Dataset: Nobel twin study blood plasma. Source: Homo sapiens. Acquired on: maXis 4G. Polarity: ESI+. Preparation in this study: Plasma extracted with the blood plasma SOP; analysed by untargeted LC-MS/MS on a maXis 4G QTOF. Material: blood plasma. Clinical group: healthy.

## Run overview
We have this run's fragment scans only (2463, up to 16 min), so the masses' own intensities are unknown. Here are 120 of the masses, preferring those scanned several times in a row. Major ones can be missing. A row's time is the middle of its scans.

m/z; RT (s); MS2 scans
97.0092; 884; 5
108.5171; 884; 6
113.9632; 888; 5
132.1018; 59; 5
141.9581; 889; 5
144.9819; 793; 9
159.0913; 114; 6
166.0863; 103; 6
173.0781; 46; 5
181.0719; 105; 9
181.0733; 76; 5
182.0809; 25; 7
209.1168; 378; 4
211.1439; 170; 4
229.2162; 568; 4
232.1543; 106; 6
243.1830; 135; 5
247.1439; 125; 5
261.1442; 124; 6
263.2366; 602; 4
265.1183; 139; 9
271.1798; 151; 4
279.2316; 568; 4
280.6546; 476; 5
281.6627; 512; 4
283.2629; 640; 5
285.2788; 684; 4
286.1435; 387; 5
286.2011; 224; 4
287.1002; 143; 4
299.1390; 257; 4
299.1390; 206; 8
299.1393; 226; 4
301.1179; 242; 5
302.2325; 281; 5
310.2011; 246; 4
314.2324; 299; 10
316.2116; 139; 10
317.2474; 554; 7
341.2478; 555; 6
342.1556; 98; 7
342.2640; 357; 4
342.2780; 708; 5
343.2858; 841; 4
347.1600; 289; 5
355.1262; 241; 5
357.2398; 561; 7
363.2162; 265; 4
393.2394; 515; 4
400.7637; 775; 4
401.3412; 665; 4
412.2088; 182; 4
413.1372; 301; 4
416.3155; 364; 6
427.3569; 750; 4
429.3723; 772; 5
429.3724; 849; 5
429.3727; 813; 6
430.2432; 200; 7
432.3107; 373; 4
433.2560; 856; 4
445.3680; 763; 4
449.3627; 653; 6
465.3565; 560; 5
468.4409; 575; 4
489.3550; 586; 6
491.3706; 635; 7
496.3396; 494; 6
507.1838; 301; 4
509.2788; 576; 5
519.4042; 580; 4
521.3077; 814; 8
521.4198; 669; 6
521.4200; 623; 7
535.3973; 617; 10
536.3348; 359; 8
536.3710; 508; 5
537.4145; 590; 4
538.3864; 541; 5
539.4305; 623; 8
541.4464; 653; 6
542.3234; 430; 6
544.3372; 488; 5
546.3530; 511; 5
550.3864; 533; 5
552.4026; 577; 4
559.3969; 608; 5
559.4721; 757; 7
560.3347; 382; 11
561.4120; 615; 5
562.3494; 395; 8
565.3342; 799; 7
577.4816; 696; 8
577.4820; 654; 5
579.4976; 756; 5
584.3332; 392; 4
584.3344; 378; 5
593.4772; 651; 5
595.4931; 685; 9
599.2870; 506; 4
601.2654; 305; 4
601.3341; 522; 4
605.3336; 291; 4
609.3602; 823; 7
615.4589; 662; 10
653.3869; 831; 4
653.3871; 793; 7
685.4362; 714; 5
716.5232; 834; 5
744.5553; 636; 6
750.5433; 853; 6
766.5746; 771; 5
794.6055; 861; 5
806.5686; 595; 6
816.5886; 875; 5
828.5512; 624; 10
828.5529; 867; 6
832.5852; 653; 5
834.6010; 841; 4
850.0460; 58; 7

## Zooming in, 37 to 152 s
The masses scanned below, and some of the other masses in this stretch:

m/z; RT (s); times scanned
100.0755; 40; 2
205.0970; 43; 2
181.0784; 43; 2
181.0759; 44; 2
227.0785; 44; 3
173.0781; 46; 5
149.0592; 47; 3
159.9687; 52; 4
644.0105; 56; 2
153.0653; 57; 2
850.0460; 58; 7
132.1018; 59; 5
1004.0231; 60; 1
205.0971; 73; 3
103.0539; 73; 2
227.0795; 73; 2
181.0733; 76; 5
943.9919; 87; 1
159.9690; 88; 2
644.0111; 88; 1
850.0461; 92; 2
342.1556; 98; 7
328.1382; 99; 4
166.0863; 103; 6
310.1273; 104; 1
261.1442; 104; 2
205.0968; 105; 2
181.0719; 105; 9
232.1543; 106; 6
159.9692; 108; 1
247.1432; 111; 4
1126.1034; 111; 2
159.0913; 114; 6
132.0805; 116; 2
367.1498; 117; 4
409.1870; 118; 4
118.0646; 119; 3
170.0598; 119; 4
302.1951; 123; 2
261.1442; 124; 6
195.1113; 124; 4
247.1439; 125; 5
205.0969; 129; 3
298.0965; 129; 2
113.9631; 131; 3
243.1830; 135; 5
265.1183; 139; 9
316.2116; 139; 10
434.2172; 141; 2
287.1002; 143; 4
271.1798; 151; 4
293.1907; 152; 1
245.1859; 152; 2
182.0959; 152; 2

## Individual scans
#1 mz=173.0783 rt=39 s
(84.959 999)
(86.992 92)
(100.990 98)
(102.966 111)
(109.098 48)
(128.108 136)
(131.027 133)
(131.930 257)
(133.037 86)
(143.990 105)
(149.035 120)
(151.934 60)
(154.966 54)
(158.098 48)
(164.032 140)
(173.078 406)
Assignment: Reads as inorganic or metal-containing ion. A better scan would help confirm this.

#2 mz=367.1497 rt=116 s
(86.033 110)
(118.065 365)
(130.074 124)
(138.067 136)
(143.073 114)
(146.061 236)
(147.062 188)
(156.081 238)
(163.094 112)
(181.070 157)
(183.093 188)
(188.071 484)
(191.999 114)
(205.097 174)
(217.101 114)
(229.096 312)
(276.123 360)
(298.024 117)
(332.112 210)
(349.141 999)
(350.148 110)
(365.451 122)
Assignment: The ion is C17H23N2O7+. A better scan would help confirm this.

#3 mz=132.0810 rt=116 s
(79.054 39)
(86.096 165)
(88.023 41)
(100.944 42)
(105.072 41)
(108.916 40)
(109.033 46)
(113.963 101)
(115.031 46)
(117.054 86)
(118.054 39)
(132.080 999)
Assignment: The ion is C9H10N+. A better scan would help confirm this.

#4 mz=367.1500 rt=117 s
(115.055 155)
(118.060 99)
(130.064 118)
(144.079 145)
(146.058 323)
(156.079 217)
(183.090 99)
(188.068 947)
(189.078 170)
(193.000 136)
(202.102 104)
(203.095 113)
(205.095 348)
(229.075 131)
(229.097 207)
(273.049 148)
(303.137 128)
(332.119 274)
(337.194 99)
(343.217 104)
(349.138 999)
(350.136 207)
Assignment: Tentatively 1-beta-D-Glucopyranosyl-L-tryptophan, NC(Cc1cn(C2OC(CO)C(O)C(O)C2O)c2ccccc12)C(=O)O or a related isomer (C17H22N2O7, [M+H]+). A better scan would help confirm this.
Fragment ions:
- 349.138 C17H21N2O6+ loss of H2O
- 229.097 C13H13N2O2+ loss of C4H10O5
- 189.078 C11H11NO2+•
- 183.090 C12H11N2+ loss of C5H12O7
- 156.079 C11H10N+
- 130.064 C9H8N+
Possible structures for C17H22N2O7 [M+H]+ (probability):
- 0.40 1-beta-D-Glucopyranosyl-L-tryptophan, NC(Cc1cn(C2OC(CO)C(O)C(O)C2O)c2ccccc12)C(=O)O
- 0.05 O=C(O)C(Cc1c[nH]c2ccccc12)NCC(=O)C(O)C(O)C(O)CO
- 0.05 N-(1-Deoxy-1-fructosyl)tryptophan, O=C(O)C(Cc1c[nH]c2ccccc12)NCC1(O)OC(CO)C(O)C1O
- 0.50 something else

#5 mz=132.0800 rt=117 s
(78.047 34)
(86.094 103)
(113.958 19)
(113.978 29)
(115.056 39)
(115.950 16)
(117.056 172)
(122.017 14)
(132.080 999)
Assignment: Tentative composition C9H10N+. A better scan would help confirm this.
Fragment ions:
- 132.080 C9H10N+ precursor
- 117.056 C8H7N+•
- 78.047 C6H6+•

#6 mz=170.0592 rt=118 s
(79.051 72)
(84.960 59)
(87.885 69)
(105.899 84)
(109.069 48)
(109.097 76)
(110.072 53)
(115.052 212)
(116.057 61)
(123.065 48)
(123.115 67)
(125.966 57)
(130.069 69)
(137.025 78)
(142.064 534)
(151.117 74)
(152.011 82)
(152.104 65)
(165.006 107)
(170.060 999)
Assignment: The ion is C11H8NO+. A better scan would help confirm this.

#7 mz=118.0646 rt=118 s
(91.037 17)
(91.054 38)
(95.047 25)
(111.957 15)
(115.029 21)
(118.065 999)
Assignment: The ion is C8H8N+. A better scan would help confirm this.

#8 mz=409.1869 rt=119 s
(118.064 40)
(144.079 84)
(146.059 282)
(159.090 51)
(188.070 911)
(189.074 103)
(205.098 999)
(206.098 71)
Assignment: The ion is C22H25N4O4+. A better scan would help confirm this.
Fragment ions:
- 188.070 C11H10NO2+

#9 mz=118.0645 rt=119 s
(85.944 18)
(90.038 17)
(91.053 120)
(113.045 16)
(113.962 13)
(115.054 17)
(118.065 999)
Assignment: The ion is C8H8N+. A better scan would help confirm this.
Fragment ions:
- 118.065 C8H8N+ precursor
- 91.053 C7H7+ loss of HCN

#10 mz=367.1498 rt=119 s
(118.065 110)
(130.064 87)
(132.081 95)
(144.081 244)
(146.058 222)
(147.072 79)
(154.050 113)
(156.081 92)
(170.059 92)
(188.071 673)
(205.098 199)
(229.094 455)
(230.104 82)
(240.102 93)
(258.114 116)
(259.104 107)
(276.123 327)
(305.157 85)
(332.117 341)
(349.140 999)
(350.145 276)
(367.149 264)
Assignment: Likely 1-beta-D-Glucopyranosyl-L-tryptophan, NC(Cc1cn(C2OC(CO)C(O)C(O)C2O)c2ccccc12)C(=O)O or a close isomer (C17H22N2O7, [M+H]+).
Fragment ions:
- 367.149 C17H23N2O7+ precursor
- 349.140 C17H21N2O6+ loss of H2O
- 276.123 C15H18NO4+ loss of C2H5NO3
- 259.104 C11H17NO6+•
- 229.094 C10H15NO5+•
- 170.059 C11H8NO+ loss of C6H15NO6
- 156.081 C11H10N+
- 154.050 C7H8NO3+
- 144.081 C10H10N+
- 132.081 C9H10N+
- 118.065 C8H8N+
Possible structures for C17H22N2O7 [M+H]+ (probability):
- 0.18 1-beta-D-Glucopyranosyl-L-tryptophan, NC(Cc1cn(C2OC(CO)C(O)C(O)C2O)c2ccccc12)C(=O)O
- 0.11 Tryptophan 2-C-mannoside, NC(Cc1c(C2OC(CO)C(O)C(O)C2O)[nH]c2ccccc12)C(=O)O
- 0.71 something else

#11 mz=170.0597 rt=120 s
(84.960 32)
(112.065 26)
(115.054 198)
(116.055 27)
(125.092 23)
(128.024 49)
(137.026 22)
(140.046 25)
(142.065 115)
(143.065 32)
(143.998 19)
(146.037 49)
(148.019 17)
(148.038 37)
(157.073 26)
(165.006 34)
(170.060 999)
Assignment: The ion is C11H8NO+. May be an in-source fragment.

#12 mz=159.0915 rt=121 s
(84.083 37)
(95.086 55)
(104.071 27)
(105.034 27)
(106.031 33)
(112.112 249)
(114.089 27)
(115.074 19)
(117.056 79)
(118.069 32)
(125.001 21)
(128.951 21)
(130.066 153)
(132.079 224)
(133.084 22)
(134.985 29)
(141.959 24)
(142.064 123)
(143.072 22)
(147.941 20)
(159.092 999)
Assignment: The ion is C10H11N2+. A better scan would help confirm this.

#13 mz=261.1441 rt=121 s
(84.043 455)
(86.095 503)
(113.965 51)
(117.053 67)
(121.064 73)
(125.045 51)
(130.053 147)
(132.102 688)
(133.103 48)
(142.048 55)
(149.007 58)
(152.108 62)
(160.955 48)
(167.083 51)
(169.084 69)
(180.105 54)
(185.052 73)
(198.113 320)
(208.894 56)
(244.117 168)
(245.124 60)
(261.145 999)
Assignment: Tentatively gamma-Glutamylleucine, CC(C)CC(NC(=O)CCC(N)C(=O)O)C(=O)O or a related isomer (C11H20N2O5, [M+H]+). Likely class: Carboxylic acids and derivatives. A better scan would help confirm this.
Fragment ions:
- 261.145 C11H21N2O5+ precursor
- 244.117 C11H18NO5+ loss of NH3
- 169.084 C9H13O3+ loss of C2H8N2O2
- 132.102 C6H14NO2+ loss of C5H7NO3
- 130.053 C8H6N2+•
- 125.045 C3H9O5+ loss of C8H12N2
- 121.064 C8H9O+
- 117.053 C5H9O3+ loss of C6H12N2O2
- 86.095 C5H12N+ loss of C6H9NO5
- 84.043 C4H6NO+ loss of C7H15NO4
Possible structures for C11H20N2O5 [M+H]+ (probability):
- 0.40 gamma-Glutamylleucine, CC(C)CC(NC(=O)CCC(N)C(=O)O)C(=O)O
- 0.18 gamma-Glu-Ile, CCC(C)C(NC(=O)CCC(N)C(=O)O)C(=O)O
- 0.04 2-[[(4S)-4-amino-4-carboxybutanoyl]amino]hexanoic acid, CCCCC(NC(=O)CCC(N)C(=O)O)C(=O)O
- 0.38 something else

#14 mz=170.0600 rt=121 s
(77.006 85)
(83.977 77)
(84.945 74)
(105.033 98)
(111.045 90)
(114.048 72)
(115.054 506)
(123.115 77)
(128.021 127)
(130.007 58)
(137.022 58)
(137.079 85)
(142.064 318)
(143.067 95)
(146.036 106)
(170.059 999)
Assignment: The ion is C11H8NO+. May be an in-source fragment.

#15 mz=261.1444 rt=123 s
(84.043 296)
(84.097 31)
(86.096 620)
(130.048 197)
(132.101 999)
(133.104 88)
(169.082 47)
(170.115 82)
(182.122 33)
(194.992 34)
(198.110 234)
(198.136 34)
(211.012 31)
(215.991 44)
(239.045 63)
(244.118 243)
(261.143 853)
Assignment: Tentatively gamma-Glutamylleucine, CC(C)CC(NC(=O)CCC(N)C(=O)O)C(=O)O or a related isomer (C11H20N2O5, [M+H]+). Likely class: Carboxylic acids and derivatives. A better scan would help confirm this.
Fragment ions:
- 261.143 C11H21N2O5+ precursor
- 244.118 C11H18NO5+ loss of NH3
- 132.101 C6H14NO2+ loss of C5H7NO3
- 86.096 C5H12N+ loss of C6H9NO5
- 84.043 C4H6NO+ loss of C7H15NO4
Possible structures for C11H20N2O5 [M+H]+ (probability):
- 0.38 gamma-Glutamylleucine, CC(C)CC(NC(=O)CCC(N)C(=O)O)C(=O)O
- 0.22 gamma-Glu-Ile, CCC(C)C(NC(=O)CCC(N)C(=O)O)C(=O)O
- 0.04 Glu-Leu, CC(C)CC(NC(=O)C(N)CCC(=O)O)C(=O)O
- 0.04 2-[[(4S)-4-amino-4-carboxybutanoyl]amino]hexanoic acid, CCCCC(NC(=O)CCC(N)C(=O)O)C(=O)O
- 0.32 something else

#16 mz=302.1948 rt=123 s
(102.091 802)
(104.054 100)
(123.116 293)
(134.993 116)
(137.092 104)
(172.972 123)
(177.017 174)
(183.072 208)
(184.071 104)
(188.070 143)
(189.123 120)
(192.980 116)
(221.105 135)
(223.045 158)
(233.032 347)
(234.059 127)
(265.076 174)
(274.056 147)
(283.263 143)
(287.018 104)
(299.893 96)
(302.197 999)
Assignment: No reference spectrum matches. No confident formula. Small ions: 123.116 C9H15+, 102.091 C5H12NO+.

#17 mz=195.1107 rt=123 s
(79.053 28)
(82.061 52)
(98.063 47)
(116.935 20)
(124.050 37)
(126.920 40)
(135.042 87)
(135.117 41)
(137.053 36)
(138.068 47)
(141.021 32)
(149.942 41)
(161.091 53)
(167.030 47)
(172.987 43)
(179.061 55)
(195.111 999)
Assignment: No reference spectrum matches. No confident formula. Small ions: 124.050 C5H6N3O+.

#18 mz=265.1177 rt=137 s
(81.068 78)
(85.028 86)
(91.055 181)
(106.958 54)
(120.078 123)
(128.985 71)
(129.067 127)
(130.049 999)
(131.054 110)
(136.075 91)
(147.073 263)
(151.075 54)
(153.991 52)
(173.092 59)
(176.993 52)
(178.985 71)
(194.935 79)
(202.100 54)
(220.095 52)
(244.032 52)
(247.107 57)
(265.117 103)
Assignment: [M+H]+ of C13H16N2O4; best candidate, uncertain: Phenylacetylglutamine, NC(=O)CCC(NC(=O)Cc1ccccc1)C(=O)O. Likely class: Carboxylic acids and derivatives.
Fragment ions:
- 265.117 C13H17N2O4+ precursor
- 247.107 C13H15N2O3+ loss of H2O
- 173.092 C7H13N2O3+ loss of C6H4O
- 151.075 C9H11O2+ loss of C4H6N2O2
- 136.075 C8H10NO+ loss of C5H7NO3
- 130.049 C5H8NO3+ loss of C8H9NO
- 91.055 C7H7+ loss of C6H10N2O4
- 85.028 C4H5O2+ loss of C9H12N2O2
Possible structures for C13H16N2O4 [M+H]+ (probability):
- 0.58 Phenylacetylglutamine, NC(=O)CCC(NC(=O)Cc1ccccc1)C(=O)O
- 0.42 something else

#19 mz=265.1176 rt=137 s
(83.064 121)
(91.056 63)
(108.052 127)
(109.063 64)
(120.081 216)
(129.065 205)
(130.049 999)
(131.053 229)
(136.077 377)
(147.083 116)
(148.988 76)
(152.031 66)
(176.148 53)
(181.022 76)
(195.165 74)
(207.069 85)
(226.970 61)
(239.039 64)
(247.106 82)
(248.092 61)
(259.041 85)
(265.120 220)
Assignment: [M+H]+ of C13H16N2O4; best candidate, uncertain: Phenylacetylglutamine, NC(=O)CCC(NC(=O)Cc1ccccc1)C(=O)O. Likely class: Carboxylic acids and derivatives.
Fragment ions:
- 265.120 C13H17N2O4+ precursor
- 247.106 C13H15N2O3+ loss of H2O
- 130.049 C5H8NO3+ loss of C8H9NO
- 129.065 C5H9N2O2+ loss of C8H8O2
- 120.081 C8H10N+ loss of C5H7NO4
Possible structures for C13H16N2O4 [M+H]+ (probability):
- 0.58 Phenylacetylglutamine, NC(=O)CCC(NC(=O)Cc1ccccc1)C(=O)O
- 0.42 something else

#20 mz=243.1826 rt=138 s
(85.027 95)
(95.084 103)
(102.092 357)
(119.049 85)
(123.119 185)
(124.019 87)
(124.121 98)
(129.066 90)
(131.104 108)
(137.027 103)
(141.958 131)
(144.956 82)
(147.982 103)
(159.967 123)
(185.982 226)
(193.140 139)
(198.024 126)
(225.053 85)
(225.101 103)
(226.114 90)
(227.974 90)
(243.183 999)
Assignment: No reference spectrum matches. No confident formula. Small ions: 129.066 C5H9N2O2+, 102.092 C5H12NO+.

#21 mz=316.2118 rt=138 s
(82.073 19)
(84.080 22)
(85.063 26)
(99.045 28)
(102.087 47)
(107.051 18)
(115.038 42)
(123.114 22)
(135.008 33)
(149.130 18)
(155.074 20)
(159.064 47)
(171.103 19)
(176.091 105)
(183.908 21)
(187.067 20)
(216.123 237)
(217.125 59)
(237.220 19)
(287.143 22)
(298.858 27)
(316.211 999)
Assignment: Likely formula C16H29NO5 ([M+H]+, ion C16H30NO5+).
Fragment ions:
- 316.211 C16H30NO5+ precursor
- 216.123 C10H18NO4+ loss of C6H12O
- 176.091 C7H14NO4+ loss of C9H16O
- 159.064 C7H11O4+ loss of C9H19NO
- 115.038 C5H7O3+
- 99.045 C5H7O2+
- 84.080 C5H10N+
Possible structures for C16H29NO5 [M+H]+ (probability):
- 0.38 COC(=O)CCC(=O)OCCN1C(C)(C)CC(O)CC1(C)C
- 0.19 C=C(CC(=O)OC)OOCCN1C(C)(C)CC(O)CC1(C)C
- 0.43 something else

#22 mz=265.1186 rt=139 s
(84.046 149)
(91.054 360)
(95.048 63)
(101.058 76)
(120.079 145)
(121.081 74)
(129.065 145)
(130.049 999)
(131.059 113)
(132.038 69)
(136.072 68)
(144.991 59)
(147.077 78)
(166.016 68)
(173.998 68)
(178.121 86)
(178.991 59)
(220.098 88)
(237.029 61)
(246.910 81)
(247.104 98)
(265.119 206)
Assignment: [M+H]+ of C13H16N2O4; best candidate, uncertain: Phenylacetylglutamine, NC(=O)CCC(NC(=O)Cc1ccccc1)C(=O)O. Likely class: Carboxylic acids and derivatives.
Fragment ions:
- 265.119 C13H17N2O4+ precursor
- 178.121 C11H16NO+ loss of C2HNO3
- 130.049 C5H8NO3+ loss of C8H9NO
- 129.065 C5H9N2O2+ loss of C8H8O2
- 95.048 C6H7O+ loss of C7H10N2O3
- 91.054 C7H7+ loss of C6H10N2O4
Possible structures for C13H16N2O4 [M+H]+ (probability):
- 0.58 Phenylacetylglutamine, NC(=O)CCC(NC(=O)Cc1ccccc1)C(=O)O
- 0.42 something else

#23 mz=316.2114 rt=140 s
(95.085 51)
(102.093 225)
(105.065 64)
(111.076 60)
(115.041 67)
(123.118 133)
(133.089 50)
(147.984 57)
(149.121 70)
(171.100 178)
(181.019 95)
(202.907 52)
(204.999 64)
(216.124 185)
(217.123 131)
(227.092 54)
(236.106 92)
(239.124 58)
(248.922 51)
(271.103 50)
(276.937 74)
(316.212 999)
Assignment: Tentative composition C16H30NO5+. A better scan would help confirm this.

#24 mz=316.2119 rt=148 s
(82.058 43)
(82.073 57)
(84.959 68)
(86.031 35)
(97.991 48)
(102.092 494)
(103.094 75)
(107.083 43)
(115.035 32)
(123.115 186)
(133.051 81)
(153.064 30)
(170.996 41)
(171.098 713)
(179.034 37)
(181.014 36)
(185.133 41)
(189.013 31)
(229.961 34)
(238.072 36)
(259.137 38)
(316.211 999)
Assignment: Tentative composition C16H30NO5+. A better scan would help confirm this.

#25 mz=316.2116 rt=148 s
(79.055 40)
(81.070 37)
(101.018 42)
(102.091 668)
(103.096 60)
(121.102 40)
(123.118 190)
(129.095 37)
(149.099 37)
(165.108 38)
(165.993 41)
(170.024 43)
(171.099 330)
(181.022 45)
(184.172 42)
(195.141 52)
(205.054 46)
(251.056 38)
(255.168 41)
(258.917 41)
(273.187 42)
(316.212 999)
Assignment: Tentative composition C16H30NO5+.
Fragment ions:
- 316.212 C16H30NO5+ precursor
- 102.091 C5H12NO+
- 81.070 C6H9+

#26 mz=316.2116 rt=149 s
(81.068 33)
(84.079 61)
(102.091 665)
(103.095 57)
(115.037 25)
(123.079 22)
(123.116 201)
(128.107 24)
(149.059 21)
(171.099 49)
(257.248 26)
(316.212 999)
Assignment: Likely formula C16H29NO5 ([M+H]+, ion C16H30NO5+). A better scan would help confirm this.
Fragment ions:
- 316.212 C16H30NO5+ precursor
- 123.116 C9H15+ loss of C7H15NO5
- 102.091 C5H12NO+
Possible structures for C16H29NO5 [M+H]+ (probability):
- 0.16 COC(=O)CCC(=O)OCCN1C(C)(C)CC(O)CC1(C)C
- 0.84 something else

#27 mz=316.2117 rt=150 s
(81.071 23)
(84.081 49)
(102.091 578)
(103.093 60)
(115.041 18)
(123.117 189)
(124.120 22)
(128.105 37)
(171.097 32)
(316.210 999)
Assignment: Likely formula C16H29NO5 ([M+H]+, ion C16H30NO5+). A better scan would help confirm this.
Fragment ions:
- 316.210 C16H30NO5+ precursor
- 123.117 C9H15+ loss of C7H15NO5
- 102.091 C5H12NO+
- 84.081 C5H10N+
Possible structures for C16H29NO5 [M+H]+ (probability):
- 0.16 COC(=O)CCC(=O)OCCN1C(C)(C)CC(O)CC1(C)C
- 0.84 something else

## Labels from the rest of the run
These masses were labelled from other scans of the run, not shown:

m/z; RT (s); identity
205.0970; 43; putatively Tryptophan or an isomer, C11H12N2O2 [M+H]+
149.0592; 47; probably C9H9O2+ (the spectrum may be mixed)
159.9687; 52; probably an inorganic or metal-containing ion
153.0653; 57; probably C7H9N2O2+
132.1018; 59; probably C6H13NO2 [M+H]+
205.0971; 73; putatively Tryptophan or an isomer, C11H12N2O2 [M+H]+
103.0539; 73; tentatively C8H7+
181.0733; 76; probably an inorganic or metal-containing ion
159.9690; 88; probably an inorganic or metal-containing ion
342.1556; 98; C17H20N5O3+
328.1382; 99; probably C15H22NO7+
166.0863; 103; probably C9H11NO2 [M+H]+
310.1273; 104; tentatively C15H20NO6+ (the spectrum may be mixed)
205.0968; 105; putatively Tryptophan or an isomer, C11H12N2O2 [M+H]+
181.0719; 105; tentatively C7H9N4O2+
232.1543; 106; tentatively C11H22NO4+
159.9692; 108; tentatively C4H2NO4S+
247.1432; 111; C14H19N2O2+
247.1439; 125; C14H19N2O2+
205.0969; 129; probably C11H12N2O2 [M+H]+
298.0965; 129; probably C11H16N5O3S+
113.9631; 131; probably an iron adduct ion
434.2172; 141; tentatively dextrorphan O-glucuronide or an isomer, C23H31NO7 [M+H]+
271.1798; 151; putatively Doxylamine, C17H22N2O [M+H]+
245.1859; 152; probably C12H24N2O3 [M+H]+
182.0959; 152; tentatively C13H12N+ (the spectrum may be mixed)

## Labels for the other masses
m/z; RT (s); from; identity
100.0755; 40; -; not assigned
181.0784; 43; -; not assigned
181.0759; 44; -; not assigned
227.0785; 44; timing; probably [M+Na]+ of the molecule that gives 205.0970 (putatively Tryptophan or an isomer)
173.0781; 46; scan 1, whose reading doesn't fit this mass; not assigned
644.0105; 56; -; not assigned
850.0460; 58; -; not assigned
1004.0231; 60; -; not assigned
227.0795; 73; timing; probably [M+Na]+ of the molecule that gives 205.0971 (putatively Tryptophan or an isomer)
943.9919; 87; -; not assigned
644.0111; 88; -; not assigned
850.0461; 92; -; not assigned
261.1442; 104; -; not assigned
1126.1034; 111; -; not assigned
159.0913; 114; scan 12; probably C10H11N2+
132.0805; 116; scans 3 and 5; probably C9H10N+
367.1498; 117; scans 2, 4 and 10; likely 1-beta-D-Glucopyranosyl-L-tryptophan or an isomer, C17H22N2O7 [M+H]+
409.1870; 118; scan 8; probably C22H25N4O4+
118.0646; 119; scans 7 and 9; probably C8H8N+
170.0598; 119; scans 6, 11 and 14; probably C11H8NO+
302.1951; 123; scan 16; not assigned
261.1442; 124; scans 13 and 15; tentatively gamma-Glutamylleucine or an isomer, C11H20N2O5 [M+H]+
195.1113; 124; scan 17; not assigned
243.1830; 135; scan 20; not assigned
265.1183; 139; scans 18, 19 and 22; tentatively Phenylacetylglutamine, C13H16N2O4 [M+H]+
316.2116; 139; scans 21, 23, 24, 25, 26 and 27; probably C16H29NO5 [M+H]+
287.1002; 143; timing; probably [M+Na]+ of the molecule that gives 265.1183 (tentatively Phenylacetylglutamine)
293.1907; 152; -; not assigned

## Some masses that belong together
- At 43 s, 2 masses probably come from one molecule, putatively Tryptophan or an isomer (C11H12N2O2): 205.0970 [M+H]+ and 227.0785 [M+Na]+.
- At 73 s, 2 masses probably come from one molecule, putatively Tryptophan or an isomer (C11H12N2O2): 205.0971 [M+H]+ and 227.0795 [M+Na]+.
- At 139 s, 2 masses probably come from one molecule, tentatively Phenylacetylglutamine (C13H16N2O4): 265.1183 [M+H]+ and 287.1002 [M+Na]+.